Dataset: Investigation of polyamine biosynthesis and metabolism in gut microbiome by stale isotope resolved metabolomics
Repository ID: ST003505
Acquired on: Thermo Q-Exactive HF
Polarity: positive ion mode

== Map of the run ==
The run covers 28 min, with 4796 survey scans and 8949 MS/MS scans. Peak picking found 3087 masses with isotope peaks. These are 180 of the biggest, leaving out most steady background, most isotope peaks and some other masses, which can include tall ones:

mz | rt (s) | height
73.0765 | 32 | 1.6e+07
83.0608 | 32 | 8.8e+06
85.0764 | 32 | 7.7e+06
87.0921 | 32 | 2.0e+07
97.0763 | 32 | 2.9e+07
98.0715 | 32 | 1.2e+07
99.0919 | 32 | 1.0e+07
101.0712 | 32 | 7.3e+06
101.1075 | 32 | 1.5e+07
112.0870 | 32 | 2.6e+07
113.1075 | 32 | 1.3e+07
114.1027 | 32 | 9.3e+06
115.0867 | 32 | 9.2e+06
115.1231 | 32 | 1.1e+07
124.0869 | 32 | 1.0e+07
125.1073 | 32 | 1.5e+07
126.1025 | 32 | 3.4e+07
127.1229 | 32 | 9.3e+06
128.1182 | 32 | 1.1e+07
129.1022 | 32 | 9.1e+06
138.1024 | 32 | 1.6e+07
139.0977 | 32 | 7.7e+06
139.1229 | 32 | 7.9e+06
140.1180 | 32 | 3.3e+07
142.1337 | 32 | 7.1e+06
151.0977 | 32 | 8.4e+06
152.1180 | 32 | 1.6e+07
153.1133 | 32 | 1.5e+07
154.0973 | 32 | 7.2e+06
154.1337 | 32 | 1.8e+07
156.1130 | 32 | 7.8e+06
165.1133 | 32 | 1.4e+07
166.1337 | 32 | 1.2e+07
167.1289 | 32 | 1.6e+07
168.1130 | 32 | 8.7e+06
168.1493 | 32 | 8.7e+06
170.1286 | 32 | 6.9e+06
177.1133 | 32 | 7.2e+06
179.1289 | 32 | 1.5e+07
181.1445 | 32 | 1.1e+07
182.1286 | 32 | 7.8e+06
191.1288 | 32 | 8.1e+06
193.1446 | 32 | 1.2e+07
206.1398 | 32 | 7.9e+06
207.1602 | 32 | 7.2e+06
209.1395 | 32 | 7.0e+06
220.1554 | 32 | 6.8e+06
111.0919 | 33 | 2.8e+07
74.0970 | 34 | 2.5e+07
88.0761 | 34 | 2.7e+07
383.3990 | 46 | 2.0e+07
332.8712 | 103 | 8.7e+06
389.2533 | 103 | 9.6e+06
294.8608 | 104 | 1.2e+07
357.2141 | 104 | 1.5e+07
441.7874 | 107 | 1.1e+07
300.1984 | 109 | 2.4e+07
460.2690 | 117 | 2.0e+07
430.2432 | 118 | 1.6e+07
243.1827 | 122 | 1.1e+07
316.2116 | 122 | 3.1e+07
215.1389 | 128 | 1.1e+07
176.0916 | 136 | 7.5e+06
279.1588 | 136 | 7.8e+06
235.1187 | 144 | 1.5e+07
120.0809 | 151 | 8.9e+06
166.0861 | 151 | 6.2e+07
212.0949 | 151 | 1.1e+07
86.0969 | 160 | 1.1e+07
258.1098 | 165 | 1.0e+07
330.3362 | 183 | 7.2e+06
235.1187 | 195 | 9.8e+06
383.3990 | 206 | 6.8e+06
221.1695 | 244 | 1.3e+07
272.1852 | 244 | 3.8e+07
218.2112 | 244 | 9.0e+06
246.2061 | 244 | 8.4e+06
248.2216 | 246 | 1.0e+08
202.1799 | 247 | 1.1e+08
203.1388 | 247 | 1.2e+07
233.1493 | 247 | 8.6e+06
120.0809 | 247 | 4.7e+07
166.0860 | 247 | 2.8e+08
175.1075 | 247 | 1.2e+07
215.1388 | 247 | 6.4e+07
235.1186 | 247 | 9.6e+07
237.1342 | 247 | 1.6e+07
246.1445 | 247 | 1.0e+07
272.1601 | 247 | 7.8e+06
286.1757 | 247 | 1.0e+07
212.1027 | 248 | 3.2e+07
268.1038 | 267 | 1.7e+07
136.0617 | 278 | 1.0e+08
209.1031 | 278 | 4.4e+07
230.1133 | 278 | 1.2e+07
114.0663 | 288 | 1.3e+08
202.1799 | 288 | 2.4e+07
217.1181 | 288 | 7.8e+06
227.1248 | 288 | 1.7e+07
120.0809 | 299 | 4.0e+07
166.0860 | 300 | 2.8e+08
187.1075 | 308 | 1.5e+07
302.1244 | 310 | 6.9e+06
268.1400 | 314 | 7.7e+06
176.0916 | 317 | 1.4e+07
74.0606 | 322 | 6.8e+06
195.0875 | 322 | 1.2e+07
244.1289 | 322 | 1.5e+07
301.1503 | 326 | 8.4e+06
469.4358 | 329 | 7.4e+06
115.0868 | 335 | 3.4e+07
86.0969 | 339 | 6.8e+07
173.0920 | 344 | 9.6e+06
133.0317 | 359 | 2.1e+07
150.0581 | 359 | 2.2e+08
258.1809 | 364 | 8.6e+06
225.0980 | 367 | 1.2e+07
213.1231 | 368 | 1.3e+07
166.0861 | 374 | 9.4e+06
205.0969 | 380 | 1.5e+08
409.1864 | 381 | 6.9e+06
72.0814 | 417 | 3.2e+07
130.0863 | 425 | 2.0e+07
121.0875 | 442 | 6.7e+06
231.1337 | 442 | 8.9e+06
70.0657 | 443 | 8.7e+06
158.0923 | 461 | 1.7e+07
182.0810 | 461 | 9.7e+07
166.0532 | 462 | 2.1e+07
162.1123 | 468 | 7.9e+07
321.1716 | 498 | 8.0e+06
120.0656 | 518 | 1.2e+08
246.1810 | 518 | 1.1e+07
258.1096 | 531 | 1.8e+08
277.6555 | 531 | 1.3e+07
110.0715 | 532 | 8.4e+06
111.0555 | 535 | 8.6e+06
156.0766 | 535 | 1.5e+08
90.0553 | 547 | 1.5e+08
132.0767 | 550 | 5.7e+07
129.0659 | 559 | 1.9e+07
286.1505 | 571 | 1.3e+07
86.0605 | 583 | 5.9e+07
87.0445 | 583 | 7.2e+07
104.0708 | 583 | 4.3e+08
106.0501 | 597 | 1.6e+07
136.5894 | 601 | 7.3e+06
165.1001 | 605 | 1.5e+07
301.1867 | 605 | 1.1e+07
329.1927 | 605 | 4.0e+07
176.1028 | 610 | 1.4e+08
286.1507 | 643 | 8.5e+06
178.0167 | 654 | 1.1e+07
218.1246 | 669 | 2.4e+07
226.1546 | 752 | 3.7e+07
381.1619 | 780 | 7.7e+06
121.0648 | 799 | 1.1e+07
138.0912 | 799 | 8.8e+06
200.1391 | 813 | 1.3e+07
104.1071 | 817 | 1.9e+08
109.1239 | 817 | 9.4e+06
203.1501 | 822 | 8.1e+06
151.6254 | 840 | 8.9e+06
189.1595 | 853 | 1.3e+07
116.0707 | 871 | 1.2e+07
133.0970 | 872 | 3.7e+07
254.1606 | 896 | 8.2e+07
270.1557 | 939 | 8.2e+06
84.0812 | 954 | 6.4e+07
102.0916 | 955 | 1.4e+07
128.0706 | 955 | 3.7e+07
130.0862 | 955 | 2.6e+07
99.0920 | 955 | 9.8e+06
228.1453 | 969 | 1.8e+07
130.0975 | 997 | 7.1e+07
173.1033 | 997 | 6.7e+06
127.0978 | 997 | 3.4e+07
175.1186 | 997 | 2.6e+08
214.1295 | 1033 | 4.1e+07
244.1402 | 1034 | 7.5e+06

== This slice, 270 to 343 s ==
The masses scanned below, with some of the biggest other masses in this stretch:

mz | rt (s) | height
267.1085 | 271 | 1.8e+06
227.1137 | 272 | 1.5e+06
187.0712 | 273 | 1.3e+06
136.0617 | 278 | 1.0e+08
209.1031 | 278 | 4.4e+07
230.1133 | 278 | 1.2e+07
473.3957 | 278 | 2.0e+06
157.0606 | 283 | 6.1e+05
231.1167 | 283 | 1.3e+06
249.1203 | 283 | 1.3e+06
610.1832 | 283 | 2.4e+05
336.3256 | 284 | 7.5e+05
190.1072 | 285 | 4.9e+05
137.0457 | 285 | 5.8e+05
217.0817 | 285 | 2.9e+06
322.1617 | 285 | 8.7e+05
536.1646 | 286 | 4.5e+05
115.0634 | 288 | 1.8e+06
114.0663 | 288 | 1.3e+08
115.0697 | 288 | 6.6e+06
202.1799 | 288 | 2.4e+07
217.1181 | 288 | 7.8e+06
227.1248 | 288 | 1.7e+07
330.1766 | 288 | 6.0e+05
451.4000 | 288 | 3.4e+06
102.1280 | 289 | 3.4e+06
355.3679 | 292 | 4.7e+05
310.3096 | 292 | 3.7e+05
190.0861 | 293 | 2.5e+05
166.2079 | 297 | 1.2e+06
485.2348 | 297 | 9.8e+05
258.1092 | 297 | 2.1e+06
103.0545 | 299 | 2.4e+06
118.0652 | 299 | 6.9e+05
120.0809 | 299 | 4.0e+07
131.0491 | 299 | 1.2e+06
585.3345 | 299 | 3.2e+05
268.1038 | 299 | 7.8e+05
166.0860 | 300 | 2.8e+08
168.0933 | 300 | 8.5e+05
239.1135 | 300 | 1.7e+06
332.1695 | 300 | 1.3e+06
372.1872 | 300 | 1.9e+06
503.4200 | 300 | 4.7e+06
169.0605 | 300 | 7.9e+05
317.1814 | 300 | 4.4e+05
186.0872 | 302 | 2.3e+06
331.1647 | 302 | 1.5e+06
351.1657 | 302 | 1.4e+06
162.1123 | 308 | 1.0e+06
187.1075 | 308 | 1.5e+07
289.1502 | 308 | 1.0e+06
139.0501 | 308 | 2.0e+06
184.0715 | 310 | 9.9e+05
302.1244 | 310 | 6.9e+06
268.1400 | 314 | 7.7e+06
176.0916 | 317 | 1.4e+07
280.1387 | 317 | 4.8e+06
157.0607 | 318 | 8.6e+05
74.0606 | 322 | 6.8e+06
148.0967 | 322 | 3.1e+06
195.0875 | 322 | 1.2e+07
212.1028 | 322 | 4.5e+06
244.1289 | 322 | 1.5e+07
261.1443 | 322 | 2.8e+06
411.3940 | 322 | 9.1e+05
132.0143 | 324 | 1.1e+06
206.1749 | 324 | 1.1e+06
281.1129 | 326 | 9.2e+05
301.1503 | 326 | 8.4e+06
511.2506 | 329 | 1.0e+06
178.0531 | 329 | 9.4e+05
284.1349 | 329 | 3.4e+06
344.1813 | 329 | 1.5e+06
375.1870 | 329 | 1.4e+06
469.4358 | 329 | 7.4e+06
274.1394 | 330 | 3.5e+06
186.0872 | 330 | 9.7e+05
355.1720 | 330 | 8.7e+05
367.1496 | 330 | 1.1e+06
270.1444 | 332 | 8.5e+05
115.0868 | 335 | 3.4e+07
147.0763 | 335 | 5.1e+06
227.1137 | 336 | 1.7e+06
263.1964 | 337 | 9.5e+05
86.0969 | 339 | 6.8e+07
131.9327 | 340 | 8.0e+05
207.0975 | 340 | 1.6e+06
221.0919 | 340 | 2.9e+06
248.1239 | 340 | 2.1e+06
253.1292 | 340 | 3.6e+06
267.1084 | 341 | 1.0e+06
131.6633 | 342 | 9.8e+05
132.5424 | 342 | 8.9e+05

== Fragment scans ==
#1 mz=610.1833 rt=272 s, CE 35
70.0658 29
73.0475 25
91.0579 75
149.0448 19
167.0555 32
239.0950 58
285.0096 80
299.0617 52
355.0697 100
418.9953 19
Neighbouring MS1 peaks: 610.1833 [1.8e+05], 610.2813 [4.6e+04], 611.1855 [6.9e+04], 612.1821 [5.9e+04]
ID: Likely siloxane background ion.

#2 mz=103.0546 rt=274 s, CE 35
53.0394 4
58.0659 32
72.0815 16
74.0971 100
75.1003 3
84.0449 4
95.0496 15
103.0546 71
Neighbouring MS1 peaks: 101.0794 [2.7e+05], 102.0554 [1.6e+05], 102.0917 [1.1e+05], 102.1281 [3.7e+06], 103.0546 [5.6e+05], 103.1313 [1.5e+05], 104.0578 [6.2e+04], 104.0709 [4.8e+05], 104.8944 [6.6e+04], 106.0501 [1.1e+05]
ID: Tentative composition C8H7+. May be an in-source fragment.

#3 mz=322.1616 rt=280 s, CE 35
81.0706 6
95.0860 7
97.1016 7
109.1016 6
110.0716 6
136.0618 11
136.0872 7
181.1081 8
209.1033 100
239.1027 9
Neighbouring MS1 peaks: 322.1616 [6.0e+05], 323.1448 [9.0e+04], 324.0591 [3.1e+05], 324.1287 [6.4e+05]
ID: By mass alone: 136.0618 C5H6N5+, 110.0716 C5H8N3+, 109.1016 C8H13+, 97.1016 C7H13+, 95.0860 C7H11+, 81.0706 C6H9+. No formula scored well. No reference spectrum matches.

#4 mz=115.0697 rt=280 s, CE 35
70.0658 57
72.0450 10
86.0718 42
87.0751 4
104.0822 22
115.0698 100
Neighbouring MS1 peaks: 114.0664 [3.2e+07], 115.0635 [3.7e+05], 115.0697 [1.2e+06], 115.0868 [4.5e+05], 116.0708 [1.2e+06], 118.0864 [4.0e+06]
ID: The ion is C4H8N3O+. The selected precursor is its M+1 isotope peak.

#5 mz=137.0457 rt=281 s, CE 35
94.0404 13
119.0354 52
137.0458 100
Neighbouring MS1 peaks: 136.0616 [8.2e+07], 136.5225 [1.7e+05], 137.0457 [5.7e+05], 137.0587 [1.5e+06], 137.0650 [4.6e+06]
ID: C5H5N4O+; most likely C5H4N4O as [M+H]+. No structure assigned. This scan alone may not settle the call. The spectrum may be mixed.
Annotated peaks:
- 94.0404 C4H4N3+ loss of HNCO
- 119.0354 C5H3N4+ loss of H2O
- 137.0458 precursor
Chance of each structure for C5H4N4O [M+H]+:
- Hypoxanthine, Oc1ncnc2nc[nH]c12, p=0.32
- 9-hydroxypurine, On1cnc2cncnc21, p=0.06
- 2-Hydroxypurine, O=c1ncc2[nH]cnc2[nH]1, p=0.04
- none of these, p=0.58

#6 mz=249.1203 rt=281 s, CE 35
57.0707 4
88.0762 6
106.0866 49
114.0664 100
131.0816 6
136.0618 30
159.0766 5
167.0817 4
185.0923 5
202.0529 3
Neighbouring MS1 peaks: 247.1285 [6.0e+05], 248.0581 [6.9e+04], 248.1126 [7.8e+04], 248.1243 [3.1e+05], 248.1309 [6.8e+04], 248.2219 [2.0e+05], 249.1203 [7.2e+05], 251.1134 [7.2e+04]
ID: By mass alone: 136.0618 C5H6N5+, 131.0816 C5H11N2O2+, 114.0664 C4H8N3O+, 106.0866 C4H12NO2+, 88.0762 C4H10NO+. Often a marker: 136.0618 (protonated adenine); isomers are possible. No formula scored well. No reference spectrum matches.

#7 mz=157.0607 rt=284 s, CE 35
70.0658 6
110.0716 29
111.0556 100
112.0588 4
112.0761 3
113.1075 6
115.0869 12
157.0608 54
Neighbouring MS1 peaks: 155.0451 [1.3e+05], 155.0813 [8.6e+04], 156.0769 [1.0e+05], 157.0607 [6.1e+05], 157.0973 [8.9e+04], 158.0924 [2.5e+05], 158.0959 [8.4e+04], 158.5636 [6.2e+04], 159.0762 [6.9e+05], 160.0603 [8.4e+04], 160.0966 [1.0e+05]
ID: Likely O=C(O)C(O)Cc1c[nH]cn1 (C6H8N2O3, [M+H]+).
Annotated peaks:
- 70.0658 C4H8N+ loss of C2HNO3
- 111.0556 C5H7N2O+ loss of CH2O2
- 157.0608 precursor
Chance of each structure for C6H8N2O3 [M+H]+:
- O=C(O)C(O)Cc1c[nH]cn1, p=0.74
- none of these, p=0.26

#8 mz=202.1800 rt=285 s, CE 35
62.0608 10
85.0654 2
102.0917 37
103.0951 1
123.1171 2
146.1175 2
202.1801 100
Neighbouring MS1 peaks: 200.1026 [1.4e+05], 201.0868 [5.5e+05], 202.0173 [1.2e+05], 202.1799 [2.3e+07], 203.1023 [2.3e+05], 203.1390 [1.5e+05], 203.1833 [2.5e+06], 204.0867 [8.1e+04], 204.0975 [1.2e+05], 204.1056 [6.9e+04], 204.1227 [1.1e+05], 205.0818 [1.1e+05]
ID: Likely 4-Hydroxy-1-(2-hydroxyethyl)-2,2,6,6-tetramethylpiperidine, CC1(C)CC(O)CC(C)(C)N1CCO (C11H23NO2, [M+H]+). Class: Piperidines.
Annotated peaks:
- 62.0608 C2H8NO+
- 85.0654 C5H9O+
- 102.0917 C5H12NO+
- 123.1171 C9H15+
- 146.1175 C7H16NO2+ loss of C4H8
- 202.1801 precursor
Chance of each structure for C11H23NO2 [M+H]+:
- 4-Hydroxy-1-(2-hydroxyethyl)-2,2,6,6-tetramethylpiperidine, CC1(C)CC(O)CC(C)(C)N1CCO, p=0.78
- 1-(2-hydroxyethyl)-2,2,5,6-tetramethylpiperidin-4-ol, CC1C(O)CC(C)(C)N(CCO)C1C, p=0.04
- 1-(2-hydroxyethyl)-2,2,5,5-tetramethylpiperidin-4-ol, CC1(C)CN(CCO)C(C)(C)CC1O, p=0.04
- none of these, p=0.14

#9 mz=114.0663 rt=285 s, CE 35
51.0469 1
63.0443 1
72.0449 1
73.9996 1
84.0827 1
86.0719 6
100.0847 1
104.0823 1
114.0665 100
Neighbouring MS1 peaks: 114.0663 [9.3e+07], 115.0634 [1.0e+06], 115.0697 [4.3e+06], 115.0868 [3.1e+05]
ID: [M+H]+ of C4H7N3O; best candidate, uncertain: Creatinine, CN1CC(=O)NC1=N. This scan alone may not settle the call.
Annotated peaks:
- 72.0449 C3H6NO+ loss of CH2N2
- 86.0719 C3H8N3+ loss of CO
- 114.0665 precursor
Chance of each structure:
- Creatinine, CN1CC(=O)NC1=N as [M+H]+, p=0.50
- Creatine, CN(CC(=O)O)C(=N)N as [M+H-H2O]+, p=0.06
- none of these, p=0.44

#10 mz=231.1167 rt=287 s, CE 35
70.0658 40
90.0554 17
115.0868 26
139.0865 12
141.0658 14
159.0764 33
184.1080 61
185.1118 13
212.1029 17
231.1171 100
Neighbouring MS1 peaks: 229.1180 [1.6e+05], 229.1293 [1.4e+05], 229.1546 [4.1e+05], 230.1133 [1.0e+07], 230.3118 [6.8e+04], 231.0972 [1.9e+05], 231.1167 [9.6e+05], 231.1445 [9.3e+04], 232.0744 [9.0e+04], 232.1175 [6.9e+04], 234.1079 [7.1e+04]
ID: The ion is C9H16N3O4+. The selected precursor is its M+1 isotope peak.

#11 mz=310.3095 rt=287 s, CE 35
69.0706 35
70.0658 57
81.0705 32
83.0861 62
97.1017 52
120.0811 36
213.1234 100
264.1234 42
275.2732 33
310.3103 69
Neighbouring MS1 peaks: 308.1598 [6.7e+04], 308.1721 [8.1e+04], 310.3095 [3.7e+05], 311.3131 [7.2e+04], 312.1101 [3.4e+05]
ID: Tentative composition C20H40NO+.
Annotated peaks:
- 69.0706 C5H9+
- 70.0658 C4H8N+
- 81.0705 C6H9+
- 83.0861 C6H11+
- 97.1017 C7H13+
- 275.2732 C20H35+ loss of H2O + NH3
- 310.3103 precursor

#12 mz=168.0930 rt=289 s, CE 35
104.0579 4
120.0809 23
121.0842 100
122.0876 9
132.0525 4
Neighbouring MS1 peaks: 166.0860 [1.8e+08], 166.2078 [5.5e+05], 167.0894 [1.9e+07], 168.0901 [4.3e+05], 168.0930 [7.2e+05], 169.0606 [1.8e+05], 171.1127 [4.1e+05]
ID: Tentative composition C9H12NO2+. The selected precursor is its M+2 isotope peak.

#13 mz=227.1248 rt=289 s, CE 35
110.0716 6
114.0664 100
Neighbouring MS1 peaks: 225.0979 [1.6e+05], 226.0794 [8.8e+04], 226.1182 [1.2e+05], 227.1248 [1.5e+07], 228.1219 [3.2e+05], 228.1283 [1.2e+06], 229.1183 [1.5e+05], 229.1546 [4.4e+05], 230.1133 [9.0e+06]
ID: Appears at about the same time as scan 9, and the two masses fit one molecule, C4H7N3O, as [M+H]+ there and [2M+H]+ here. The ion is then C8H15N6O2+.
Annotated peaks:
- 110.0716 C5H8N3+
- 114.0664 C4H8N3O+

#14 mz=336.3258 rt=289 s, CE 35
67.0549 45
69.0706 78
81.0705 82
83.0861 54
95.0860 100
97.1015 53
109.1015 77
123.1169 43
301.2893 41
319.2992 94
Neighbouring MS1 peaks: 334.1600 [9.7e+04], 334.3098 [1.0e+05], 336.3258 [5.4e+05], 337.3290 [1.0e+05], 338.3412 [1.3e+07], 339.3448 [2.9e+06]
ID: Tentatively the lipid FA 22:2 amide (C22H41NO, [M+H]+).
Annotated peaks:
- 67.0549 C5H7+
- 69.0706 C5H9+
- 81.0705 C6H9+
- 83.0861 C6H11+
- 95.0860 C7H11+
- 97.1015 C7H13+
- 109.1015 C8H13+
- 123.1169 C9H15+
- 301.2893 C22H37+ loss of H2O + NH3
- 319.2992 C22H39O+ loss of NH3

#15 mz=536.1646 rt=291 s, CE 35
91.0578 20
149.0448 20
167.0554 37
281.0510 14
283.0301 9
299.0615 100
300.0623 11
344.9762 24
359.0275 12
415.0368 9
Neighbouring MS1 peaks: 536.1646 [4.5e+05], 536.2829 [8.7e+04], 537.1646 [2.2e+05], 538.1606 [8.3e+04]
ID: By mass alone: 149.0448 C5H9O5+. No formula scored well. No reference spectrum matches.

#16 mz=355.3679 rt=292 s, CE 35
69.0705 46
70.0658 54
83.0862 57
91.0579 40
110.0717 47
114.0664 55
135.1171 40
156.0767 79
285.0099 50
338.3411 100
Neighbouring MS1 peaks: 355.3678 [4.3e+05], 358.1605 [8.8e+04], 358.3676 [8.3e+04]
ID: Tentative composition C22H47N2O+.

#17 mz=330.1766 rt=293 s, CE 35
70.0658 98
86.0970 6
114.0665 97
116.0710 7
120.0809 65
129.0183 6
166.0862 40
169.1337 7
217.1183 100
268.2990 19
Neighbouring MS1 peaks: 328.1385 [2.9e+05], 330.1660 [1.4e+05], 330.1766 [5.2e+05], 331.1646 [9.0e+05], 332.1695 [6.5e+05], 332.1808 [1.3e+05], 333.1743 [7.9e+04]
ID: Tentative composition C13H24N5O5+. Another ion of the same compound would help confirm this.
Annotated peaks:
- 70.0658 C4H8N+
- 86.0970 C5H12N+
- 114.0665 C4H8N3O+
- 120.0809 C8H10N+
- 129.0183 C5H5O4+
- 166.0862 C9H12NO2+
- 169.1337 C9H17N2O+
- 217.1183 C9H17N2O4+

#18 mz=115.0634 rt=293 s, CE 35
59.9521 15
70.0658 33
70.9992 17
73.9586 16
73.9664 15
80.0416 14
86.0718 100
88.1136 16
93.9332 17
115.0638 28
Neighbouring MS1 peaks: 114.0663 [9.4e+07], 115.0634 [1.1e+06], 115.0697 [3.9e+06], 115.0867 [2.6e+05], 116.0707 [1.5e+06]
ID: By mass alone: 70.0658 C4H8N+. Often a marker: 70.0658 (proline immonium); isomers are possible. No formula scored well. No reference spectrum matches. The spectrum may be mixed.

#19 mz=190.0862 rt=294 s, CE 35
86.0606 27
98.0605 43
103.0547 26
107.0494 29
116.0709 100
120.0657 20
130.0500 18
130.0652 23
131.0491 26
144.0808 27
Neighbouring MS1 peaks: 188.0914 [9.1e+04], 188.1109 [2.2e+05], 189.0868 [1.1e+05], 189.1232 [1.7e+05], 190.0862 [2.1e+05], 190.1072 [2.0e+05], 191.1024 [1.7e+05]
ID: The ion is C11H12NO2+. May be an in-source fragment.
Annotated peaks:
- 86.0606 C4H8NO+
- 98.0605 C5H8NO+ loss of C6H4O
- 103.0547 C8H7+ loss of C3H5NO2
- 107.0494 C7H7O+ loss of C4H5NO
- 130.0652 C9H8N+ loss of C2H4O2
- 131.0491 C9H7O+ loss of C2H5NO
- 144.0808 C10H10N+ loss of CH2O2

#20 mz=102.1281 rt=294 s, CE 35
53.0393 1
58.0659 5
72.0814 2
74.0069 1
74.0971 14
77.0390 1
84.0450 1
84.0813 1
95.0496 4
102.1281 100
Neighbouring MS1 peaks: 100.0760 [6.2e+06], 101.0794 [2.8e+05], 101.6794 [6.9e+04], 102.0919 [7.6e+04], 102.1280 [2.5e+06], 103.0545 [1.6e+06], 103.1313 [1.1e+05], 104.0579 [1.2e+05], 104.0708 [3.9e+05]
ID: C6H16N+; most likely C6H15N as [M+H]+. No structure assigned. Class: Organonitrogen compounds.
Annotated peaks:
- 58.0659 C3H8N+ loss of C3H8
- 72.0814 C4H10N+ loss of C2H6
- 74.0971 C4H12N+ loss of C2H4
- 102.1281 precursor
Chance of each structure for C6H15N [M+H]+:
- Triethylamine, CCN(CC)CC, p=0.44
- none of these, p=0.56

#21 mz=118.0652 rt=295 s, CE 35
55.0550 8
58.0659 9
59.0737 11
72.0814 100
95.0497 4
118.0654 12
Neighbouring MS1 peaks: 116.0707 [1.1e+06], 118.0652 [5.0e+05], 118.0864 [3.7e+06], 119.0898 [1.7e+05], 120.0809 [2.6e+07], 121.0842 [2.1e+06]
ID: The ion is C8H8N+. The spectrum may be mixed.

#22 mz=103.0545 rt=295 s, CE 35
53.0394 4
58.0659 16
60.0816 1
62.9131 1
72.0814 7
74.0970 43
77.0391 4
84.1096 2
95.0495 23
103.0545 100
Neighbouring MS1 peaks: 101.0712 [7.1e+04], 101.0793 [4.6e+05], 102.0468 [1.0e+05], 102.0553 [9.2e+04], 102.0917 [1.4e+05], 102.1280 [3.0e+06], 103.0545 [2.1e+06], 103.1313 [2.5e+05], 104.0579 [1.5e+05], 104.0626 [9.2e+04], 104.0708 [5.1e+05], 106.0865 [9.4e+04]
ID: Tentative composition C8H7+. The call may need more than this one scan.

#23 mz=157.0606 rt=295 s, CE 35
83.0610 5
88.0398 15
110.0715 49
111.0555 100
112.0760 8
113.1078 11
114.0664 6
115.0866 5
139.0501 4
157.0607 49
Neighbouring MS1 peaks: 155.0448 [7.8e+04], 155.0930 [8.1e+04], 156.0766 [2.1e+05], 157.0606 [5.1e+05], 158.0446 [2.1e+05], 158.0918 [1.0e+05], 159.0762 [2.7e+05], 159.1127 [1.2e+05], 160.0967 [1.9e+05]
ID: Likely O=C(O)C(O)Cc1c[nH]cn1 (C6H8N2O3, [M+H]+).
Annotated peaks:
- 83.0610 C4H7N2+ loss of C2H2O3
- 88.0398 C3H6NO2+ loss of C3H3NO
- 111.0555 C5H7N2O+ loss of CH2O2
- 157.0607 precursor
Chance of each structure for C6H8N2O3 [M+H]+:
- O=C(O)C(O)Cc1c[nH]cn1, p=0.74
- none of these, p=0.26

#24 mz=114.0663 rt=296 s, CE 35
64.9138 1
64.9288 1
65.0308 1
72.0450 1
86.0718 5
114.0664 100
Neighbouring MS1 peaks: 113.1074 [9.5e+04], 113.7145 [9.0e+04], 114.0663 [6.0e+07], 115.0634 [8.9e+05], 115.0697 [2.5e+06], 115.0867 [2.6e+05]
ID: C4H8N3O+; most likely C4H7N3O as [M+H]+. No structure assigned.
Annotated peaks:
- 72.0450 C3H6NO+ loss of CH2N2
- 86.0718 C3H8N3+ loss of CO
- 114.0664 precursor
Chance of each structure for C4H7N3O [M+H]+:
- Creatinine, Cn1cc(O)nc1N, p=0.20
- none of these, p=0.80

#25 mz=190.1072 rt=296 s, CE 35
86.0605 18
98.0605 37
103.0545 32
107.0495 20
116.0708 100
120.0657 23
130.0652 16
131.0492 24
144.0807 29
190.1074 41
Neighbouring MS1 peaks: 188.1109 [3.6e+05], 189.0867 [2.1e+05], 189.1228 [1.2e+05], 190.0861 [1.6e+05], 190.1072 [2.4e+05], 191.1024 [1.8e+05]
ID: The ion is C8H16NO4+. Class: Carboxylic acids and derivatives. This scan alone may not settle the call.
Annotated peaks:
- 86.0605 C4H8NO+
- 98.0605 C5H8NO+ loss of C3H8O3
- 107.0495 C7H7O+
- 116.0708 C5H10NO2+ loss of C3H6O2
- 120.0657 C4H10NO3+ loss of C4H6O
- 190.1074 precursor

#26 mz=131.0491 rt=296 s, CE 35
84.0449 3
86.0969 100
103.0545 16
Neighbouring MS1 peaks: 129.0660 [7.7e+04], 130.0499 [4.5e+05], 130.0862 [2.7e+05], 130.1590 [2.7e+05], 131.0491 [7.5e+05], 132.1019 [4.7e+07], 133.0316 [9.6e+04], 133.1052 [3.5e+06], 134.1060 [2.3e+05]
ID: Losses from the precursor: CO to 103.0545. By mass alone: 103.0545 C8H7+. No formula scored well. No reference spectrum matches.

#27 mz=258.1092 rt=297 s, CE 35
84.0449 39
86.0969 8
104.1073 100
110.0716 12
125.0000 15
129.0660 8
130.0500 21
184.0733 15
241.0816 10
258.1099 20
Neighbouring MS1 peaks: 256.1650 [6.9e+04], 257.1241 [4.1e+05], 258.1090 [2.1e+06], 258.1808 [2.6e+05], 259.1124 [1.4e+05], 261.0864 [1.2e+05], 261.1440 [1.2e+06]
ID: Tentative composition C8H21NO6P+.
Annotated peaks:
- 84.0449 C4H6NO+
- 86.0969 C5H12N+
- 104.1073 C5H14NO+
- 125.0000 C2H6O4P+
- 130.0500 C5H8NO3+
- 184.0733 C5H15NO4P+ loss of C3H6O2
- 258.1099 precursor

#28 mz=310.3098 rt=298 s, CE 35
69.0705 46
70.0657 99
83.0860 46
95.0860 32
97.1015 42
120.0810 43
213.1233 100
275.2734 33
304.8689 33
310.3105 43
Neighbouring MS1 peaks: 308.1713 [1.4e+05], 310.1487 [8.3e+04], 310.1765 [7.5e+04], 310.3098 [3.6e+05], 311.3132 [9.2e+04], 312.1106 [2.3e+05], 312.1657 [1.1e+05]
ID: Tentative composition C20H40NO+.
Annotated peaks:
- 69.0705 C5H9+
- 70.0657 C4H8N+
- 83.0860 C6H11+
- 95.0860 C7H11+
- 97.1015 C7H13+
- 275.2734 C20H35+ loss of H2O + NH3
- 310.3105 precursor

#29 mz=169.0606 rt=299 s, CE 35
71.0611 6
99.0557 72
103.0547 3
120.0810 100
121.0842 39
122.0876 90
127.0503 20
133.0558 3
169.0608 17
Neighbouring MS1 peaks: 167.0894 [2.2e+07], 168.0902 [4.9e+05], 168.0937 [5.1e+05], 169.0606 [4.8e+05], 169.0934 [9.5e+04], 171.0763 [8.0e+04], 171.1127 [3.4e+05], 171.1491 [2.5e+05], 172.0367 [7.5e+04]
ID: The ion is C7H9N2O3+. Another ion of the same compound would help confirm this. Some main peaks are unassigned, so the spectrum may be mixed.

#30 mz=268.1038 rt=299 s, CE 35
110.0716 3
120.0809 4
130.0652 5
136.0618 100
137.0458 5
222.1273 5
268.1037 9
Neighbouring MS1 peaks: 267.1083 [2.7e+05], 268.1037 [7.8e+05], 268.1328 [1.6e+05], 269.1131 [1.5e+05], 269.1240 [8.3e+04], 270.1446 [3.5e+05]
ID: Likely Adenosine, Nc1ncnc2c1ncn2C1OC(CO)C(O)C1O (C10H13N5O4, [M+H]+). Class: Purine nucleosides.
Annotated peaks:
- 136.0618 C5H6N5+ protonated adenine
- 137.0458 C5H5N4O+
- 268.1037 precursor
Chance of each structure for C10H13N5O4 [M+H]+:
- Adenosine, Nc1ncnc2c1ncn2C1OC(CO)C(O)C1O, p=0.81
- none of these, p=0.19

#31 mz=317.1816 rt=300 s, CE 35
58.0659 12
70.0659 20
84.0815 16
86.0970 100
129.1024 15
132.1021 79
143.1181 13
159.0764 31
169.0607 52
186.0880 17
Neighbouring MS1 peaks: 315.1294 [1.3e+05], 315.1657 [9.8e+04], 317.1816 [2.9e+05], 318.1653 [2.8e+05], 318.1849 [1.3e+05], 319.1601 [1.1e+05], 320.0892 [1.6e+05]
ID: By mass alone: 169.0607 C7H9N2O3+, 159.0764 C6H11N2O3+, 143.1181 C7H15N2O+, 132.1021 C6H14NO2+, 129.1024 C6H13N2O+, 86.0970 C5H12N+, 84.0815 C5H10N+, 70.0659 C4H8N+. Often a marker: 86.0970 (leucine or isoleucine immonium), 84.0815 (lysine or pipecolate immonium), 70.0659 (proline immonium); isomers are possible. No formula scored well. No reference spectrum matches.

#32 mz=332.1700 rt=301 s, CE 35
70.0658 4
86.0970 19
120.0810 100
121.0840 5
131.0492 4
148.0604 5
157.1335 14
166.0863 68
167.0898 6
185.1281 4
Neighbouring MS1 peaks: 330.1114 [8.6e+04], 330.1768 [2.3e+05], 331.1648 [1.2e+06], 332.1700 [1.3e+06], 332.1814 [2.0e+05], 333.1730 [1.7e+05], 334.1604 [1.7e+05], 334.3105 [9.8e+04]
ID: Tentative composition C15H26NO7+. The call may need more than this one scan.
Annotated peaks:
- 86.0970 C5H12N+
- 120.0810 C8H10N+
- 148.0604 C5H10NO4+
- 166.0863 C9H12NO2+

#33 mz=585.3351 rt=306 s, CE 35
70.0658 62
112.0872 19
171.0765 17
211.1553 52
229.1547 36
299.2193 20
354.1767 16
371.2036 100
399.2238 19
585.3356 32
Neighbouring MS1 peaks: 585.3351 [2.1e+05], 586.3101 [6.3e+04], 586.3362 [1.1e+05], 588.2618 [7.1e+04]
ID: C25H45N8O8+; most likely C25H44N8O8 as [M+H]+. No structure assigned. Class: Polypeptides.
Annotated peaks:
- 70.0658 C4H8N+
- 112.0872 C5H10N3+
- 171.0765 C7H11N2O3+
- 211.1553 C10H19N4O+
- 229.1547 C11H21N2O3+
- 299.2193 C13H27N6O2+
- 371.2036 C15H27N6O5+
- 585.3356 precursor
Chance of each structure for C25H44N8O8 [M+H]+:
- CC(C)C(NC(=O)C1CCCN1C(=O)C(CC(=O)O)NC(=O)C(NC(=O)C(N)CCCNC(=N)N)C(C)C)C(=O)O (in silico), p=0.16
- none of these, p=0.84

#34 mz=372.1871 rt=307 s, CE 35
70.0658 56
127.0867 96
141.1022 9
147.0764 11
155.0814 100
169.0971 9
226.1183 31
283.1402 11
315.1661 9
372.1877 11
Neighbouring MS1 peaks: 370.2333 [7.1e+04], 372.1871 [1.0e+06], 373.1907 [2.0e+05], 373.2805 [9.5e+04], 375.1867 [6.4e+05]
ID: C15H26N5O6+; most likely C15H25N5O6 as [M+H]+. No structure assigned. Class: Polypeptides.
Annotated peaks:
- 70.0658 C4H8N+
- 127.0867 C6H11N2O+
- 141.1022 C7H13N2O+
- 147.0764 C5H11N2O3+
- 155.0814 C7H11N2O2+
- 169.0971 C8H13N2O2+
- 226.1183 C10H16N3O3+
- 283.1402 C12H19N4O4+ loss of C3H7NO2
- 315.1661 C13H23N4O5+ loss of C2H3NO
- 372.1877 precursor
Chance of each structure for C15H25N5O6 [M+H]+:
- CC(NC(=O)CNC(=O)C(C)NC(=O)C1CCCN1C(=O)CN)C(=O)O, p=0.47
- none of these, p=0.53

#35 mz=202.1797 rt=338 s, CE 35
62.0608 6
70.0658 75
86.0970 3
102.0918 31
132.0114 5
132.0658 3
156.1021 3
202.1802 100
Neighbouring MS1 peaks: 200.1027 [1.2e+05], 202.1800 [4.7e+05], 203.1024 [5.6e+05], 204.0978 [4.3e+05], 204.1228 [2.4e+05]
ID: C11H24NO2+; most likely C11H23NO2 as [M+H]+. No structure assigned.
Annotated peaks:
- 62.0608 C2H8NO+
- 70.0658 C4H8N+
- 102.0918 C5H12NO+
- 202.1802 precursor
Chance of each structure for C11H23NO2 [M+H]+:
- 4-Hydroxy-1-(2-hydroxyethyl)-2,2,6,6-tetramethylpiperidine, CC1(C)CC(O)CC(C)(C)N1CCO, p=0.50
- 1-hydroxy-2,2,6-trimethyl-6-propylpiperidin-4-ol, CCCC1(C)CC(O)CC(C)(C)N1O, p=0.08
- 1-(2-hydroxyethyl)-2,2,5,5-tetramethylpiperidin-4-ol, CC1(C)CN(CCO)C(C)(C)CC1O, p=0.08
- 1-(2-hydroxyethyl)-2,2,5,6-tetramethylpiperidin-4-ol, CC1C(O)CC(C)(C)N(CCO)C1C, p=0.05
- 1-(1-hydroxyethyl)-2,2,6,6-tetramethylpiperidin-4-ol, CC(O)N1C(C)(C)CC(O)CC1(C)C, p=0.04
- none of these, p=0.25

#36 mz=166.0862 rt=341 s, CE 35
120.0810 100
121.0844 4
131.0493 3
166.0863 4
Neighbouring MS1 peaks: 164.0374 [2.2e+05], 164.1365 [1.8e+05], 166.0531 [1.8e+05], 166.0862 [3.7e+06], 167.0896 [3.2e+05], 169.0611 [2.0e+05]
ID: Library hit: Phenylalanine; C9H11NO2; [M+H]+; NC(Cc1ccccc1)C(=O)O.
Annotated peaks:
- 120.0810 C8H10N+ loss of CH2O2
- 131.0493 C9H7O+ loss of H2O + NH3
- 166.0863 precursor

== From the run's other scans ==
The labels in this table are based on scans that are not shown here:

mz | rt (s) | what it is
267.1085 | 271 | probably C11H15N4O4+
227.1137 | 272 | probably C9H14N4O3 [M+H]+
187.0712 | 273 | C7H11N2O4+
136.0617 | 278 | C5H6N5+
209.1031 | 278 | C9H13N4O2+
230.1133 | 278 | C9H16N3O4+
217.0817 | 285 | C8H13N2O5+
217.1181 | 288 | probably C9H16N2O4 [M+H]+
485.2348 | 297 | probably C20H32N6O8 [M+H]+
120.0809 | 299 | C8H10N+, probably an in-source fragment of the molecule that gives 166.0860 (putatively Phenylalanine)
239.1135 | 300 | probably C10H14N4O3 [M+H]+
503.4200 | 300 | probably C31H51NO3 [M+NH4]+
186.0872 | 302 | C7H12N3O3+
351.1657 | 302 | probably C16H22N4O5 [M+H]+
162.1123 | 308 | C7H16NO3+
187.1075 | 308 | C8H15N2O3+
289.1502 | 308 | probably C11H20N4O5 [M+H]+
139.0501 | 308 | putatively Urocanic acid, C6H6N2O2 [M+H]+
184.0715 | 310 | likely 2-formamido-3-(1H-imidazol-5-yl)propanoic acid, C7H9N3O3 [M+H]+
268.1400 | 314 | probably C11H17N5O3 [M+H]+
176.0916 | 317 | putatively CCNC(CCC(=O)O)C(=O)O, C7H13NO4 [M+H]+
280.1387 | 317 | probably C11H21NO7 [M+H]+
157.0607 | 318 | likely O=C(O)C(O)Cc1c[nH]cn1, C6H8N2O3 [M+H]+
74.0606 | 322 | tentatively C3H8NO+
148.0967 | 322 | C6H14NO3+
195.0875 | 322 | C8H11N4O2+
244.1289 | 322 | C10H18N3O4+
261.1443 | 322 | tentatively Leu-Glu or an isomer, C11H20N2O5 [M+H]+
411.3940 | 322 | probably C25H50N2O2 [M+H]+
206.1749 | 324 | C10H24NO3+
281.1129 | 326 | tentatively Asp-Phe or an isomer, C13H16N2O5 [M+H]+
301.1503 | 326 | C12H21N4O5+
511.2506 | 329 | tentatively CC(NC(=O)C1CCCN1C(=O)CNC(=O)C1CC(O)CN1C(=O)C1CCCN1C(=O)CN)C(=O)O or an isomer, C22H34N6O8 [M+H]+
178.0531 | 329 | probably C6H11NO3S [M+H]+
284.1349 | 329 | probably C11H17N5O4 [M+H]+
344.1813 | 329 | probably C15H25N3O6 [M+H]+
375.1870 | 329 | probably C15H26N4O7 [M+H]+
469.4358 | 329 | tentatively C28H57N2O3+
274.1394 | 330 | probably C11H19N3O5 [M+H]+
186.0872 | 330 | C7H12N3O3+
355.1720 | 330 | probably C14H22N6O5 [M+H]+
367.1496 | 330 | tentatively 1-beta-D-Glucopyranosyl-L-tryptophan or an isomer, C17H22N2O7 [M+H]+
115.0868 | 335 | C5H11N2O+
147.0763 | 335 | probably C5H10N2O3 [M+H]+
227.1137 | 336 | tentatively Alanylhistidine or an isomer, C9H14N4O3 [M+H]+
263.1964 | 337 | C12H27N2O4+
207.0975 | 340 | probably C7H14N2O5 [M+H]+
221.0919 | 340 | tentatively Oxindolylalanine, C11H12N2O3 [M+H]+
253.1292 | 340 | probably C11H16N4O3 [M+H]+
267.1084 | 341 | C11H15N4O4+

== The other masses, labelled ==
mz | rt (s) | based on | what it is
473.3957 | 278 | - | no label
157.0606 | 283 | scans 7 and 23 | likely O=C(O)C(O)Cc1c[nH]cn1, C6H8N2O3 [M+H]+
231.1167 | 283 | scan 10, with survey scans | probably an isotope peak of 230.1133
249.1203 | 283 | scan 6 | no label
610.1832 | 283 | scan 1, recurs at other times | probably a siloxane background ion (perhaps background, or a peak's tail)
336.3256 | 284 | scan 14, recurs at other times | tentatively FA 22:2 amide, C22H41NO [M+H]+, usually a lab contaminant (perhaps background, or a peak's tail)
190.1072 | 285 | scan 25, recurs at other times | probably C8H16NO4+ (perhaps background, or a peak's tail)
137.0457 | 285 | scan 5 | probably C5H4N4O [M+H]+ (the spectrum may be mixed)
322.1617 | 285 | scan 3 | no label
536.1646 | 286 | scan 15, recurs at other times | no label (perhaps background, or a peak's tail)
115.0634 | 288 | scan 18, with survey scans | probably an isotope peak of 114.0663
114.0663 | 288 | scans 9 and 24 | tentatively Creatinine, C4H7N3O [M+H]+
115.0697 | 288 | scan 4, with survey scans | probably an isotope peak of 114.0663
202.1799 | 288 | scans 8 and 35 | likely 4-Hydroxy-1-(2-hydroxyethyl)-2,2,6,6-tetramethylpiperidine, C11H23NO2 [M+H]+, usually a lab contaminant
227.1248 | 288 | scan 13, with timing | probably [2M+H]+ of the molecule that gives 114.0663 (tentatively Creatinine)
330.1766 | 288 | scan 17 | tentatively C13H24N5O5+
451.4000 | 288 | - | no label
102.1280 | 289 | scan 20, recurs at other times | probably C6H15N [M+H]+ (perhaps background, or a peak's tail)
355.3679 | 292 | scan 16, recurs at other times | tentatively C22H47N2O+ (perhaps background, or a peak's tail)
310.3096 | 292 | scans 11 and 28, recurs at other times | tentatively C20H40NO+ (perhaps background, or a peak's tail)
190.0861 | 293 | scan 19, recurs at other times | C11H12NO2+ (perhaps background, or a peak's tail)
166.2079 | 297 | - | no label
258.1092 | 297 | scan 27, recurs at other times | tentatively C8H21NO6P+ (perhaps background, or a peak's tail)
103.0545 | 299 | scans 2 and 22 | tentatively C8H7+
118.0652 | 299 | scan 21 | probably C8H8N+ (the spectrum may be mixed)
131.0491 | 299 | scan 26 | no label
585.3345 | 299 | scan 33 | probably C25H44N8O8 [M+H]+
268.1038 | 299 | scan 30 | likely Adenosine, C10H13N5O4 [M+H]+
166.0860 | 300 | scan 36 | putatively Phenylalanine, C9H11NO2 [M+H]+
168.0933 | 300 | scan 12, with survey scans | probably an isotope peak of 166.0860
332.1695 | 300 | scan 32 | tentatively C15H26NO7+
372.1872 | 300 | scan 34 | probably C15H25N5O6 [M+H]+
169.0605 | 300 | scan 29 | probably C7H9N2O3+ (the spectrum may be mixed)
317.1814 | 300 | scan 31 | no label
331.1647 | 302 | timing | probably [2M+H]+ of the molecule that gives 166.0860 (putatively Phenylalanine)
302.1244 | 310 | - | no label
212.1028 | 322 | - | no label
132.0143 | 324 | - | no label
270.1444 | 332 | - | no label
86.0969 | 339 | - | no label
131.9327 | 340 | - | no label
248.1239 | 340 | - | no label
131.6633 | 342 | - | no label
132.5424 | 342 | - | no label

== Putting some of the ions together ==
- At 288 s, 2 masses probably come from one molecule, tentatively Creatinine (C4H7N3O): 114.0663 [M+H]+ and 227.1248 [2M+H]+.
- At 300 s, 3 masses probably come from one molecule, putatively Phenylalanine (C9H11NO2): 166.0860 [M+H]+, 331.1647 [2M+H]+ and 120.0809 fragment.